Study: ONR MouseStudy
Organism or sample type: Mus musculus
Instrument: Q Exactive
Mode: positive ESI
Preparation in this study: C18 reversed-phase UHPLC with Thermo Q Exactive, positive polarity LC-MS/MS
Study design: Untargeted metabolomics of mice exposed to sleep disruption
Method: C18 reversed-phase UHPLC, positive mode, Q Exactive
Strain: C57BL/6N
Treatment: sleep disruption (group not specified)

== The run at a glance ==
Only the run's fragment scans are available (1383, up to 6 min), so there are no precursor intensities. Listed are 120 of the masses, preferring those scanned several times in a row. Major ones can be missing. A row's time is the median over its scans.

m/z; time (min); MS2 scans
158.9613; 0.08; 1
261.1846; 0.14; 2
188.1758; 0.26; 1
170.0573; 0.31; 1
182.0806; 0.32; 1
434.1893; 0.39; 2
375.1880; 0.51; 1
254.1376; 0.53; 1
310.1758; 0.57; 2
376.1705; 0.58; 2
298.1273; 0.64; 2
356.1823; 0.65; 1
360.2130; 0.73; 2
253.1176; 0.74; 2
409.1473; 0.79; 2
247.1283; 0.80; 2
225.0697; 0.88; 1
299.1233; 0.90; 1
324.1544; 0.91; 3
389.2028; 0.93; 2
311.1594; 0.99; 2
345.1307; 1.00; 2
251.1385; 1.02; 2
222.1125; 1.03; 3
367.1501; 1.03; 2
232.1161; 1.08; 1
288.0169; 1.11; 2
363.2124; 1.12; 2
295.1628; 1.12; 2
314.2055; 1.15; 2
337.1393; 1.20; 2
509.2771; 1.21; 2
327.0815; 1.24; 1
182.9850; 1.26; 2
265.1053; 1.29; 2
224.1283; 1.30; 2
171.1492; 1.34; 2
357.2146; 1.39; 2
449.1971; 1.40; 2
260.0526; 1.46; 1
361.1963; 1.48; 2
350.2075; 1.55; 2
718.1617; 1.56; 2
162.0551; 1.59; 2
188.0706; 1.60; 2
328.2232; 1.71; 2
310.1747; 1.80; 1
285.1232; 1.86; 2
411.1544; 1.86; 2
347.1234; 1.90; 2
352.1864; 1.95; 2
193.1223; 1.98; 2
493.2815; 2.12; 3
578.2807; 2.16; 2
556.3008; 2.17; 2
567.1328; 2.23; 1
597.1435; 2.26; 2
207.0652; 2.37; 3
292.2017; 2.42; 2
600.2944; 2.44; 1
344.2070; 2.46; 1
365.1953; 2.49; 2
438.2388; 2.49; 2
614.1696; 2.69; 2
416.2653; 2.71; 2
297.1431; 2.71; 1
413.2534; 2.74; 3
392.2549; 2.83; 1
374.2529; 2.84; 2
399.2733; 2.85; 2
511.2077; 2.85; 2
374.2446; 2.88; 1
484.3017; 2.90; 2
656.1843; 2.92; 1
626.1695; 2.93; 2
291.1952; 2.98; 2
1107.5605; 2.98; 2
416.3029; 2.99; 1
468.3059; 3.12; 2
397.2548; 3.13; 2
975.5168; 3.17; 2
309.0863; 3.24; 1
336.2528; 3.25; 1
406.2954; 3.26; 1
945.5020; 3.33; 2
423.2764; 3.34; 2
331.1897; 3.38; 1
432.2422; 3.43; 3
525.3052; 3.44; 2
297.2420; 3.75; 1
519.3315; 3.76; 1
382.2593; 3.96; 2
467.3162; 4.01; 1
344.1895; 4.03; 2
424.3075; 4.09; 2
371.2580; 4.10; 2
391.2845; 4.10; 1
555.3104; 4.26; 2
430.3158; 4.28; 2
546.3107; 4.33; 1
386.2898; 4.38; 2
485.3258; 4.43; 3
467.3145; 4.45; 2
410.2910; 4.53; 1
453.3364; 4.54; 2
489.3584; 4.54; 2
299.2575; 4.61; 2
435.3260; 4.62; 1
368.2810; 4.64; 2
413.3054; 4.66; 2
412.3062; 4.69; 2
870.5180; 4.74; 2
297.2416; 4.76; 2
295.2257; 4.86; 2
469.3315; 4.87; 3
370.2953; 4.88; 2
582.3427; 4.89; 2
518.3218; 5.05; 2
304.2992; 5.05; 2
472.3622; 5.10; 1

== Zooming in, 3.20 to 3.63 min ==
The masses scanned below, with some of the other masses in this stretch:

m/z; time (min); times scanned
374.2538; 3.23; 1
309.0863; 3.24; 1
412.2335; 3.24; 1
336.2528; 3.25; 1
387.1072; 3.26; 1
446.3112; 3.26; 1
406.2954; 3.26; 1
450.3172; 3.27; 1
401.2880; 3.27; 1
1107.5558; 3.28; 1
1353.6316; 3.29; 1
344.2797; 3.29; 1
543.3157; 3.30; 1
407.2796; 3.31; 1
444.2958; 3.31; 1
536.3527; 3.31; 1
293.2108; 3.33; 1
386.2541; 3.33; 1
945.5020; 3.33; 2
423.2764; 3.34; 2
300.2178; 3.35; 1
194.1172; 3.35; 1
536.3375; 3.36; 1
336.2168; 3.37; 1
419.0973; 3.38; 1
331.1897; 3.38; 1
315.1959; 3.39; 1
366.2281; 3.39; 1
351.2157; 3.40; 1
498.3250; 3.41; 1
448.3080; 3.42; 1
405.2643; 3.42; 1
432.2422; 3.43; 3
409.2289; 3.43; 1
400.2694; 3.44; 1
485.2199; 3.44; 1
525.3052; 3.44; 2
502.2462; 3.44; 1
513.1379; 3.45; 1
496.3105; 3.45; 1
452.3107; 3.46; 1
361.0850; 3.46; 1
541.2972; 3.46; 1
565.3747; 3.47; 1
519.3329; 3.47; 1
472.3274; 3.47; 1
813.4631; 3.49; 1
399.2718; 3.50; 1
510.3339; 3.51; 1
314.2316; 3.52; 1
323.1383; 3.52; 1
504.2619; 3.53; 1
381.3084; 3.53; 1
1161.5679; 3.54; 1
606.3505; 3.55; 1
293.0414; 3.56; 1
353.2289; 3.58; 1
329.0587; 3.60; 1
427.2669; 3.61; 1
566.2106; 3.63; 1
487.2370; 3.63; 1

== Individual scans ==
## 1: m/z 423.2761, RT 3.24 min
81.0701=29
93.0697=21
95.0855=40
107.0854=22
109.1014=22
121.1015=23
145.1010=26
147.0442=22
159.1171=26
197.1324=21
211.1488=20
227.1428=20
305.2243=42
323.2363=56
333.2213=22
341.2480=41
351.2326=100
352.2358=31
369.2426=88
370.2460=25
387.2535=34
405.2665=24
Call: Level 3: related to the [M+H]+ ion of 3a-7,12-diketo-cholanic-acid, CC(CCC(=O)O)C1CCC2C3C(=O)CC4CC(O)CCC4(C)C3CC(=O)C12C, with +H2O (+18.0106 Da). Ion formula C24H39O6+. Treat the relationship as a lead only.
Peak assignments: 93.0697 C7H9+; 95.0855 C7H11+; 107.0854 C8H11+; 109.1014 C8H13+; 121.1015 C9H13+; 145.1010 C11H13+; 159.1171 C12H15+; 197.1324 C15H17+; 211.1488 C16H19+; 227.1428 C16H19O+; 323.2363 C23H31O+; 333.2213 C24H29O+; 341.2480 C23H33O2+; 351.2326 C24H31O2+; 369.2426 C24H33O3+ loss of 3 H2O; 387.2535 C24H35O4+ loss of 2 H2O

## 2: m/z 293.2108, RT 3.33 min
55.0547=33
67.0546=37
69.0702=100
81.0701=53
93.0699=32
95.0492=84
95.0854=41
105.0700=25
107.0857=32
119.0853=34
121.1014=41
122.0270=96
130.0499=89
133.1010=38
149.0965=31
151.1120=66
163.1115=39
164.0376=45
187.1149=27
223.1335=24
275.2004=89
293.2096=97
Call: The ion is C18H29O3+.
Peak assignments: 55.0547 C4H7+; 67.0546 C5H7+; 69.0702 C5H9+; 81.0701 C6H9+; 93.0699 C7H9+; 95.0492 C6H7O+; 95.0854 C7H11+; 105.0700 C8H9+; 107.0857 C8H11+; 119.0853 C9H11+; 121.1014 C9H13+; 133.1010 C10H13+; 149.0965 C10H13O+; 151.1120 C10H15O+; 163.1115 C11H15O+; 223.1335 C13H19O3+ loss of C5H10; 275.2004 C18H27O2+ loss of H2O; 293.2096 precursor

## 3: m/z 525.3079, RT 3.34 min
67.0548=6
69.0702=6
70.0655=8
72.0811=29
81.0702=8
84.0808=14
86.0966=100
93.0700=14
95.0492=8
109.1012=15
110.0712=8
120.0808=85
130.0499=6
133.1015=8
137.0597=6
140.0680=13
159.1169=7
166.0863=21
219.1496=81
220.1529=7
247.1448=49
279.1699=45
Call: Likely formula C29H40N4O5 ([M+H]+, ion C29H41N4O5+).
Peak assignments: 67.0548 C5H7+; 69.0702 C5H9+; 70.0655 C4H8N+; 72.0811 C4H10N+; 81.0702 C6H9+; 84.0808 C5H10N+; 86.0966 C5H12N+; 93.0700 C7H9+; 95.0492 C6H7O+; 109.1012 C8H13+; 110.0712 C5H8N3+; 120.0808 C8H10N+; 130.0499 C5H8NO3+; 133.1015 C10H13+; 137.0597 C8H9O2+; 159.1169 C12H15+; 166.0863 C9H12NO2+; 219.1496 C13H19N2O+; 247.1448 C14H19N2O2+; 279.1699 C15H23N2O3+

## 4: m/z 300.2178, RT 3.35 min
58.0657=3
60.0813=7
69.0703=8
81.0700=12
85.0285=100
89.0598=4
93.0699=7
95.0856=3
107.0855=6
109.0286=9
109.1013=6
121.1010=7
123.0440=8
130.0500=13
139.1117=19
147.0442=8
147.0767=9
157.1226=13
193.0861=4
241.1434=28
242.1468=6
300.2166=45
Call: acylcarnitine; CAR 9:1; C16H29NO4; [M+H]+.
Peak assignments: 60.0813 C3H10N+; 69.0703 C5H9+; 81.0700 C6H9+; 85.0285 C4H5O2+; 93.0699 C7H9+; 107.0855 C8H11+; 109.0286 C6H5O2+; 109.1013 C8H13+; 121.1010 C9H13+; 123.0440 C7H7O2+; 130.0500 C5H8NO3+; 139.1117 C9H15O+; 147.0442 C9H7O2+; 157.1226 C9H17O2+; 241.1434 C13H21O4+ loss of C3H9N; 300.2166 precursor

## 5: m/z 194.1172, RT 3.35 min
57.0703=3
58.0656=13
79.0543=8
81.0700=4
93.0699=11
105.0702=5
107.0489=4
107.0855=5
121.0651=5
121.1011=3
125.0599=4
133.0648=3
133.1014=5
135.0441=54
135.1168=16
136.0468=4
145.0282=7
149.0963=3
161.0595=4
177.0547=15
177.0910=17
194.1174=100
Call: The ion is C11H16NO2+.
Peak assignments: 57.0703 C4H9+; 58.0656 C3H8N+; 79.0543 C6H7+; 81.0700 C6H9+; 93.0699 C7H9+; 105.0702 C8H9+ loss of C3H7NO2; 107.0489 C7H7O+ loss of C4H9NO; 107.0855 C8H11+ loss of C3H5NO2; 121.0651 C8H9O+ loss of C3H7NO; 121.1011 C9H13+ loss of C2H3NO2; 125.0599 C7H9O2+ loss of C4H7N; 133.0648 C9H9O+ loss of C2H7NO; 133.1014 C10H13+ loss of CH3NO2; 135.0441 C8H7O2+ loss of C3H9N; 135.1168 C10H15+ loss of CHNO2; 149.0963 C10H13O+ loss of CH3NO; 177.0910 C11H13O2+ loss of NH3; 194.1174 precursor
Structure candidates for C11H16NO2 [M]+, most likely first: (4-carboxyphenyl)methyl-trimethylazanium, C[N+](C)(C)Cc1ccc(C(=O)O)cc1, p=0.15; other, p=0.85

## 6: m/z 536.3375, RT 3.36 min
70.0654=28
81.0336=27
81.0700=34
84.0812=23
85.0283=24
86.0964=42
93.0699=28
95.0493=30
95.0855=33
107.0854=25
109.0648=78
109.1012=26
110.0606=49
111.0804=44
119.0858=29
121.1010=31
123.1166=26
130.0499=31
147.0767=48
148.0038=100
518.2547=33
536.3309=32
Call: Small ions: 147.0767 C5H11N2O3+, 130.0499 C5H8NO3+, 123.1166 C9H15+, 121.1010 C9H13+, 119.0858 C9H11+, 111.0804 C7H11O+, 110.0606 C6H8NO+, 109.1012 C8H13+, 107.0854 C8H11+, 95.0855 C7H11+, 95.0493 C6H7O+, 93.0699 C7H9+, 86.0964 C5H12N+, 85.0283 C4H5O2+, 84.0812 C5H10N+, 81.0700 C6H9+, 81.0336 C5H5O+, 70.0654 C4H8N+. Often a marker: 86.0964 (leucine or isoleucine immonium), 84.0812 (lysine or pipecolate immonium), 70.0654 (proline immonium); isomers are possible.

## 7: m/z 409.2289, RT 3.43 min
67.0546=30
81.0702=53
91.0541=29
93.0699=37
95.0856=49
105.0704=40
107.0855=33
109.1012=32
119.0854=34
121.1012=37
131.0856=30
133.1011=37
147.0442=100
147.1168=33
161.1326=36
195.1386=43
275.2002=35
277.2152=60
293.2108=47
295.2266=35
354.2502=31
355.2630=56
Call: Small ions: 161.1326 C12H17+, 147.1168 C11H15+, 133.1011 C10H13+, 131.0856 C10H11+, 121.1012 C9H13+, 119.0854 C9H11+, 109.1012 C8H13+, 107.0855 C8H11+, 105.0704 C8H9+, 95.0856 C7H11+, 93.0699 C7H9+, 91.0541 C7H7+, 81.0702 C6H9+, 67.0546 C5H7+. Often a marker: 91.0541 (benzyl or tropylium); isomers are possible.

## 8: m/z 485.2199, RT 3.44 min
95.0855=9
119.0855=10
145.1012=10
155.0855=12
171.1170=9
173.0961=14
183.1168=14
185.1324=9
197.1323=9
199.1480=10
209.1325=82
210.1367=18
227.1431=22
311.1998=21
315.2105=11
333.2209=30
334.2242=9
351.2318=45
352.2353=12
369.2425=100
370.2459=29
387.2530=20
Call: Likely formula C24H36O8S ([M+H]+, ion C24H37O8S+).

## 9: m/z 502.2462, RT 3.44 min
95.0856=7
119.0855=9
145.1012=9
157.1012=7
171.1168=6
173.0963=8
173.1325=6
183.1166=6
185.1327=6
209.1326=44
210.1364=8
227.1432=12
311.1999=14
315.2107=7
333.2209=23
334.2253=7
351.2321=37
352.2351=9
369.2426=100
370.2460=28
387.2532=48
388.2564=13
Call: Comes out with scan 8, and together they fit one molecule, C24H36O8S, as [M+H]+ there and [M+NH4]+ here. That would make the ion C24H40NO8S+.

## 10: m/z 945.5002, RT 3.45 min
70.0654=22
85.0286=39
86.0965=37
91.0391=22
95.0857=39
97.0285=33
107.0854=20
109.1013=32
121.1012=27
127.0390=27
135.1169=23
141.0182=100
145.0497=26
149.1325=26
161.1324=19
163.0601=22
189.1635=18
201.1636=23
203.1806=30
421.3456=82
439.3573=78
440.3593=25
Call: Small ions: 161.1324 C12H17+, 149.1325 C11H17+, 135.1169 C10H15+, 127.0390 C6H7O3+, 121.1012 C9H13+, 109.1013 C8H13+, 107.0854 C8H11+, 97.0285 C5H5O2+, 95.0857 C7H11+, 91.0391 C3H7O3+, 86.0965 C5H12N+, 85.0286 C4H5O2+, 70.0654 C4H8N+. Often a marker: 86.0965 (leucine or isoleucine immonium), 70.0654 (proline immonium); isomers are possible.

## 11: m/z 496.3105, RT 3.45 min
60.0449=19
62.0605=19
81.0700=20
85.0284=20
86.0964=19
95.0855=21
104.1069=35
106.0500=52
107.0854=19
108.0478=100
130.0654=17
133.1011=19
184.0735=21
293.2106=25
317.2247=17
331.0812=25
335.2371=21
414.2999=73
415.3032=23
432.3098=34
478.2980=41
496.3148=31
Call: Tentatively CC(CCC(=O)NCCS(C)=O)C1CCC2C3C(=O)CC4CC(O)CCC4(C)C3CC(O)C12C (C27H45NO5S, [M+H]+). Likely class: Steroids and steroid derivatives.
Peak assignments: 60.0449 C2H6NO+; 62.0605 C2H8NO+; 81.0700 C6H9+; 85.0284 C4H5O2+; 86.0964 C5H12N+; 95.0855 C7H11+; 104.1069 C5H14NO+; 106.0500 C3H8NO3+; 107.0854 C8H11+; 108.0478 C3H10NOS+; 130.0654 C9H8N+; 133.1011 C10H13+; 293.2106 C18H29O3+; 335.2371 C24H31O+; 414.2999 C26H40NO3+; 432.3098 C26H42NO4+ loss of CH4OS; 478.2980 C27H44NO4S+ loss of H2O; 496.3148 precursor
Structure candidates for C27H45NO5S [M+H]+, most likely first: CC(CCC(=O)NCCS(C)=O)C1CCC2C3C(=O)CC4CC(O)CCC4(C)C3CC(O)C12C, p=0.64; other, p=0.36

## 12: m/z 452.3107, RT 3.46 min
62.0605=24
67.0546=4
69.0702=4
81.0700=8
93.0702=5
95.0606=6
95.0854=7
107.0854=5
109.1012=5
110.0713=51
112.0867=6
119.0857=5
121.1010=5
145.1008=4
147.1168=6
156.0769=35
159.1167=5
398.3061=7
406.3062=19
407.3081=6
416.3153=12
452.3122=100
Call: Likely formula C24H41N3O5 ([M+H]+, ion C24H42N3O5+). This scan alone may not settle the call.
Peak assignments: 62.0605 C2H8NO+; 67.0546 C5H7+; 69.0702 C5H9+; 81.0700 C6H9+; 93.0702 C7H9+; 95.0606 C5H7N2+; 95.0854 C7H11+; 107.0854 C8H11+; 109.1012 C8H13+; 110.0713 C5H8N3+; 112.0867 C5H10N3+; 119.0857 C9H11+; 121.1010 C9H13+; 145.1008 C11H13+; 147.1168 C11H15+; 156.0769 C6H10N3O2+; 159.1167 C12H15+; 406.3062 C23H40N3O3+ loss of CH2O2; 452.3122 precursor
Structure candidates for C24H41N3O5 [M+H]+, most likely first: O=C(O)CCCCCCCCCCCCCCCCC(=O)NC(Cc1cnc[nH]1)C(=O)O (in silico), p=0.11; O=C(CCCCCCCC1OC1CCCCCCCCO)NC(Cc1cnc[nH]1)C(=O)O (in silico), p=0.06; other, p=0.83

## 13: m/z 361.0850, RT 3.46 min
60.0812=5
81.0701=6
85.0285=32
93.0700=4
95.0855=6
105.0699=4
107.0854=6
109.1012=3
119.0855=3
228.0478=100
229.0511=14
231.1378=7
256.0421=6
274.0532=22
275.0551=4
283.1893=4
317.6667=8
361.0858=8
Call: Small ions: 107.0854 C8H11+, 95.0855 C7H11+, 85.0285 C4H5O2+, 81.0701 C6H9+, 60.0812 C3H10N+. Often a marker: 85.0285 (the acylcarnitine marker); isomers are possible.

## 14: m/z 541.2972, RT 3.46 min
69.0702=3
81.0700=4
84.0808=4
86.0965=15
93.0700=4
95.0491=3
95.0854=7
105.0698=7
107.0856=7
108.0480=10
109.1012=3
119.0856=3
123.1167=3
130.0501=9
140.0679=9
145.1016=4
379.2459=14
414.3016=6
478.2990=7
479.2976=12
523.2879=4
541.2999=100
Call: Mass differences fit H2O to 523.2879, C6H10O5 to 379.2459. Small ions: 145.1016 C11H13+, 130.0501 C5H8NO3+, 123.1167 C9H15+, 119.0856 C9H11+, 109.1012 C8H13+, 107.0856 C8H11+, 105.0698 C8H9+, 95.0854 C7H11+, 93.0700 C7H9+, 86.0965 C5H12N+, 84.0808 C5H10N+, 81.0700 C6H9+, 69.0702 C5H9+. Often a marker: 86.0965 (leucine or isoleucine immonium), 84.0808 (lysine or pipecolate immonium); isomers are possible.

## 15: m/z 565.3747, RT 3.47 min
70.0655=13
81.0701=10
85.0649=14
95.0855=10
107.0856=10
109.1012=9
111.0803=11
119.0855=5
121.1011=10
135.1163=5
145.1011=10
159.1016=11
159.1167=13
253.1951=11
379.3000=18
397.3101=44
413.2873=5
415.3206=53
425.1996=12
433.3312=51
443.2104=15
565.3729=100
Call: Mass differences fit C5H8O4 to 433.3312. Small ions: 159.1167 C12H15+, 159.1016 C8H15O3+, 145.1011 C11H13+, 135.1163 C10H15+, 121.1011 C9H13+, 119.0855 C9H11+, 109.1012 C8H13+, 107.0856 C8H11+, 95.0855 C7H11+, 85.0649 C5H9O+, 81.0701 C6H9+, 70.0655 C4H8N+. Often a marker: 70.0655 (proline immonium); isomers are possible.

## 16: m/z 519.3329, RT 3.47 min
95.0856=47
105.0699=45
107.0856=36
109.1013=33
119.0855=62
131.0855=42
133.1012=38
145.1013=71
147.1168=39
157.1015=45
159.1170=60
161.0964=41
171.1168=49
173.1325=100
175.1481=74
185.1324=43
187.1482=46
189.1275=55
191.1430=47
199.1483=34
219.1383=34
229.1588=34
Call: Likely formula C30H46O7 ([M+H]+, ion C30H47O7+).
Peak assignments: 95.0856 C7H11+; 105.0699 C8H9+; 107.0856 C8H11+; 109.1013 C8H13+; 119.0855 C9H11+; 131.0855 C10H11+; 133.1012 C10H13+; 145.1013 C11H13+; 147.1168 C11H15+; 157.1015 C12H13+; 159.1170 C12H15+; 161.0964 C11H13O+; 171.1168 C13H15+; 173.1325 C13H17+; 175.1481 C13H19+; 185.1324 C14H17+; 187.1482 C14H19+; 189.1275 C13H17O+; 191.1430 C13H19O+; 199.1483 C15H19+; 219.1383 C14H19O2+; 229.1588 C16H21O+

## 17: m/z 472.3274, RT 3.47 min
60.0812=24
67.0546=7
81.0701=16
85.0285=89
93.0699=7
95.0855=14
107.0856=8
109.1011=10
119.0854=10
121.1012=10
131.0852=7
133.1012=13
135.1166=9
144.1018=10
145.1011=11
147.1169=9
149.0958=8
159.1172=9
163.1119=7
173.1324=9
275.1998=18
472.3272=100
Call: Likely formula C25H45NO7 ([M+H]+, ion C25H46NO7+). Likely class: Fatty Acyls.
Peak assignments: 60.0812 C3H10N+; 67.0546 C5H7+; 81.0701 C6H9+; 85.0285 C4H5O2+; 93.0699 C7H9+; 95.0855 C7H11+; 107.0856 C8H11+; 109.1011 C8H13+; 119.0854 C9H11+; 121.1012 C9H13+; 131.0852 C10H11+; 133.1012 C10H13+; 135.1166 C10H15+; 144.1018 C7H14NO2+; 145.1011 C11H13+; 147.1169 C11H15+; 149.0958 C10H13O+; 159.1172 C12H15+; 163.1119 C11H15O+; 173.1324 C13H17+; 472.3272 precursor

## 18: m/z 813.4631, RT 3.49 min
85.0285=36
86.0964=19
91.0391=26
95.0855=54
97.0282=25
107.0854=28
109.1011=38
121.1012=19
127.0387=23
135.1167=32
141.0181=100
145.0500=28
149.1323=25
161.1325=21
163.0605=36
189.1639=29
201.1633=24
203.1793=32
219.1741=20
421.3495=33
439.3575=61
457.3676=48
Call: Small ions: 161.1325 C12H17+, 149.1323 C11H17+, 135.1167 C10H15+, 121.1012 C9H13+, 109.1011 C8H13+, 107.0854 C8H11+, 95.0855 C7H11+, 91.0391 C3H7O3+, 86.0964 C5H12N+, 85.0285 C4H5O2+. Often a marker: 86.0964 (leucine or isoleucine immonium); isomers are possible.

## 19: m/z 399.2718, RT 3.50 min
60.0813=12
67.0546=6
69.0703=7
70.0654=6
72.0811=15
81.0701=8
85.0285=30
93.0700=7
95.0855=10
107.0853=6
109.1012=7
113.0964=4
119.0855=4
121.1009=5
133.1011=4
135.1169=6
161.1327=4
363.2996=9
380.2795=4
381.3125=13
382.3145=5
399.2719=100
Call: Small ions: 161.1327 C12H17+, 135.1169 C10H15+, 133.1011 C10H13+, 121.1009 C9H13+, 119.0855 C9H11+, 113.0964 C7H13O+, 109.1012 C8H13+, 107.0853 C8H11+, 95.0855 C7H11+, 93.0700 C7H9+, 85.0285 C4H5O2+, 81.0701 C6H9+, 72.0811 C4H10N+, 70.0654 C4H8N+, 69.0703 C5H9+, 67.0546 C5H7+, 60.0813 C3H10N+. Often a marker: 85.0285 (the acylcarnitine marker), 70.0654 (proline immonium); isomers are possible.

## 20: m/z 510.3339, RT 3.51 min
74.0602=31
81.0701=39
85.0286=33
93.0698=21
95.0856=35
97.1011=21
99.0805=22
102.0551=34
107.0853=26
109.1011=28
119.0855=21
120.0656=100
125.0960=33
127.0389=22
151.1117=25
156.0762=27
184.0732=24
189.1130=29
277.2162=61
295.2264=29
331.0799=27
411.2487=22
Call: Small ions: 156.0762 C6H10N3O2+, 120.0656 C4H10NO3+, 119.0855 C9H11+, 109.1011 C8H13+, 107.0853 C8H11+, 102.0551 C4H8NO2+, 99.0805 C6H11O+, 97.1011 C7H13+, 95.0856 C7H11+, 93.0698 C7H9+, 85.0286 C4H5O2+, 81.0701 C6H9+, 74.0602 C3H8NO+.

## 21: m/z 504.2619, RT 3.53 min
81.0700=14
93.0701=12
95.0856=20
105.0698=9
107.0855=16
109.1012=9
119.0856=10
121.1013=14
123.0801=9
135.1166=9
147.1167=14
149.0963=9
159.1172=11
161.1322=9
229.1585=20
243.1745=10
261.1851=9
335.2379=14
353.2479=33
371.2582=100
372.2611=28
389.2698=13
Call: The ion is C24H42NO8S+.

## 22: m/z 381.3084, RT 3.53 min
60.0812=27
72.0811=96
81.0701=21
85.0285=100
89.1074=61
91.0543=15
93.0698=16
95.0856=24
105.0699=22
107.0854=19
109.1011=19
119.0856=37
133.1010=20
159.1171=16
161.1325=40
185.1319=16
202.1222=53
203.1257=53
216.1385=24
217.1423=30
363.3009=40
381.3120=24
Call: Likely formula C22H40N2O3 ([M+H]+, ion C22H41N2O3+).
Peak assignments: 60.0812 C3H10N+; 72.0811 C4H10N+; 81.0701 C6H9+; 85.0285 C4H5O2+; 89.1074 C4H13N2+; 91.0543 C7H7+; 93.0698 C7H9+; 95.0856 C7H11+; 105.0699 C8H9+; 107.0854 C8H11+; 109.1011 C8H13+; 119.0856 C9H11+; 133.1010 C10H13+; 159.1171 C12H15+; 161.1325 C12H17+; 185.1319 C14H17+; 202.1222 C13H16NO+; 363.3009 C22H39N2O2+ loss of H2O; 381.3120 precursor

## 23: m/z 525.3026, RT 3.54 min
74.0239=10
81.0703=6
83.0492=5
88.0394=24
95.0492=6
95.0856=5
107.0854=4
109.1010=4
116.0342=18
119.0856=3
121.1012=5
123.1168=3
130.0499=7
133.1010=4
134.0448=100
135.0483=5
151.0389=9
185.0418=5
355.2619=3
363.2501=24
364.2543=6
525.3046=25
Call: Mass differences fit C6H10O5 to 363.2501. Small ions: 130.0499 C5H8NO3+, 116.0342 C4H6NO3+, 95.0492 C6H7O+, 88.0394 C3H6NO2+, 83.0492 C5H7O+, 81.0703 C6H9+, 74.0239 C2H4NO2+.

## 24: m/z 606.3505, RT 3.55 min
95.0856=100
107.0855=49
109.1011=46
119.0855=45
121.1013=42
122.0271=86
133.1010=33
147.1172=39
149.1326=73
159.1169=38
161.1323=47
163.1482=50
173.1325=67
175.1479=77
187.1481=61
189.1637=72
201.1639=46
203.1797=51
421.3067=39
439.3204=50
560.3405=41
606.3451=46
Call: Small ions: 173.1325 C13H17+, 163.1482 C12H19+, 161.1323 C12H17+, 159.1169 C12H15+, 149.1326 C11H17+, 147.1172 C11H15+, 133.1010 C10H13+, 121.1013 C9H13+, 119.0855 C9H11+, 109.1011 C8H13+, 107.0855 C8H11+, 95.0856 C7H11+.

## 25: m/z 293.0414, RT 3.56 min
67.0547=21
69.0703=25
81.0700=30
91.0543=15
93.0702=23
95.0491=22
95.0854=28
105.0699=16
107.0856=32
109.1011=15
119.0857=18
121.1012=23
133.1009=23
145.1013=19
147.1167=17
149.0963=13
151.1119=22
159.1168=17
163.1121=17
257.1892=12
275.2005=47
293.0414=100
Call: Small ions: 109.1011 C8H13+, 107.0856 C8H11+, 105.0699 C8H9+, 95.0854 C7H11+, 95.0491 C6H7O+, 93.0702 C7H9+, 91.0543 C7H7+, 81.0700 C6H9+, 69.0703 C5H9+, 67.0547 C5H7+. Often a marker: 91.0543 (benzyl or tropylium); isomers are possible.

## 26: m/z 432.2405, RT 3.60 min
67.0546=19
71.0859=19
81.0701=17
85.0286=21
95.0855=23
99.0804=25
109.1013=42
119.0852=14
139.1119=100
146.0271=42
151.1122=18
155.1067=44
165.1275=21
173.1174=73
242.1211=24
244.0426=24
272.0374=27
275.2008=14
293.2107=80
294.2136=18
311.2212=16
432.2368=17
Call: Tentative composition C21H38NO6S+. This scan alone may not settle the call.
Peak assignments: 67.0546 C5H7+; 71.0859 C5H11+; 81.0701 C6H9+; 85.0286 C4H5O2+; 95.0855 C7H11+; 99.0804 C6H11O+; 109.1013 C8H13+; 119.0852 C9H11+; 139.1119 C9H15O+; 146.0271 C5H8NO2S+; 151.1122 C10H15O+; 155.1067 C9H15O2+; 165.1275 C11H17O+; 173.1174 C9H17O3+; 242.1211 C12H20NO2S+; 275.2008 C18H27O2+; 293.2107 C18H29O3+; 311.2212 C18H31O4+; 432.2368 precursor

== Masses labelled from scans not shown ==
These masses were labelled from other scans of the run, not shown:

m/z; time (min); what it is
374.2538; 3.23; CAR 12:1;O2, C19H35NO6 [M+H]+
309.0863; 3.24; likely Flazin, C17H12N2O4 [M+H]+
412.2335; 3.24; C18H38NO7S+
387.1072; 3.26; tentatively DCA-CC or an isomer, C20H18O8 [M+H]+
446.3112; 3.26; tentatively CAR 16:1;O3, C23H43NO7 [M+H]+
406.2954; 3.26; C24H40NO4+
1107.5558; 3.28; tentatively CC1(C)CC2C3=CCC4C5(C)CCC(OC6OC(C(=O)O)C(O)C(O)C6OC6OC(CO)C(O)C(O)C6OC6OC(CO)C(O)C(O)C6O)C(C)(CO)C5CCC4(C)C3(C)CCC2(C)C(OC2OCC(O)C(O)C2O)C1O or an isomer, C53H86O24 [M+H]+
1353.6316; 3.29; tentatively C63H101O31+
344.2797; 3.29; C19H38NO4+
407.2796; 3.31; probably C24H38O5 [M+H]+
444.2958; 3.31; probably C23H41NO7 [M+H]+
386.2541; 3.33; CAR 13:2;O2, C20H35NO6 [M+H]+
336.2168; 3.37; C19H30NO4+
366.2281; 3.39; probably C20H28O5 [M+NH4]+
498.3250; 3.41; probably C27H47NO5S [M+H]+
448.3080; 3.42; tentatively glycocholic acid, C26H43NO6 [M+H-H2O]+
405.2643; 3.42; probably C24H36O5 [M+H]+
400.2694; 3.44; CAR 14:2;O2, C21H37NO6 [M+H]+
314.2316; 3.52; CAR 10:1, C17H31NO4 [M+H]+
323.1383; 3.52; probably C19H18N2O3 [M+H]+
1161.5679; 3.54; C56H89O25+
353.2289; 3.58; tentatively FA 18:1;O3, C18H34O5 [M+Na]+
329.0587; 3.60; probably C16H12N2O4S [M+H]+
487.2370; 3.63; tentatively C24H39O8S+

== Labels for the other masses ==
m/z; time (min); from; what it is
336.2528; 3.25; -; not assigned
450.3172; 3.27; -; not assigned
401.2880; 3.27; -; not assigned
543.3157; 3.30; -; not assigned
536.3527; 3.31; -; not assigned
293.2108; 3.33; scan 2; C18H29O3+
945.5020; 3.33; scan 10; not assigned
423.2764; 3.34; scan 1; C24H39O6+
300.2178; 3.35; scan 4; CAR 9:1, C16H29NO4 [M+H]+
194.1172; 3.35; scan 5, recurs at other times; C11H16NO2+ (perhaps background, or a peak's tail)
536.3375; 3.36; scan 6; not assigned
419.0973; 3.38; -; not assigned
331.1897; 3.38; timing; probably [M+H-H2O]+ of the molecule that gives 366.2281 (C20H28O5)
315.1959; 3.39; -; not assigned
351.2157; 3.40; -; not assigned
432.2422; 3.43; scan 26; tentatively C21H38NO6S+
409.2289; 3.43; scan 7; not assigned
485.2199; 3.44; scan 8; probably C24H36O8S [M+H]+
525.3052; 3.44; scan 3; probably C29H40N4O5 [M+H]+
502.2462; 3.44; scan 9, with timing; probably [M+NH4]+ of the molecule that gives 485.2199 (C24H36O8S)
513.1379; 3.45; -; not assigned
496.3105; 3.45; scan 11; tentatively CC(CCC(=O)NCCS(C)=O)C1CCC2C3C(=O)CC4CC(O)CCC4(C)C3CC(O)C12C, C27H45NO5S [M+H]+
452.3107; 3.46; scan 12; probably C24H41N3O5 [M+H]+
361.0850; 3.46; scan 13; not assigned
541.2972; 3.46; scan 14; not assigned
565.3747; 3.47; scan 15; not assigned
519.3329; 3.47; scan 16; probably C30H46O7 [M+H]+
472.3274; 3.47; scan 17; probably C25H45NO7 [M+H]+
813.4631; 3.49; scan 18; not assigned
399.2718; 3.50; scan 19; not assigned
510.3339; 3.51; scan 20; not assigned
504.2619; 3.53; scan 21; probably C24H42NO8S+
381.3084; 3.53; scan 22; probably C22H40N2O3 [M+H]+
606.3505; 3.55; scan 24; not assigned
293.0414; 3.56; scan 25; not assigned
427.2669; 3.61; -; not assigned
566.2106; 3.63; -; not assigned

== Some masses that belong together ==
- At 3.39 min, 2 masses probably come from one molecule, C20H28O5: 366.2281 [M+NH4]+ and 331.1897 [M+H-H2O]+.
- At 3.44 min, 2 masses probably come from one molecule, C24H36O8S: 485.2199 [M+H]+ and 502.2462 [M+NH4]+.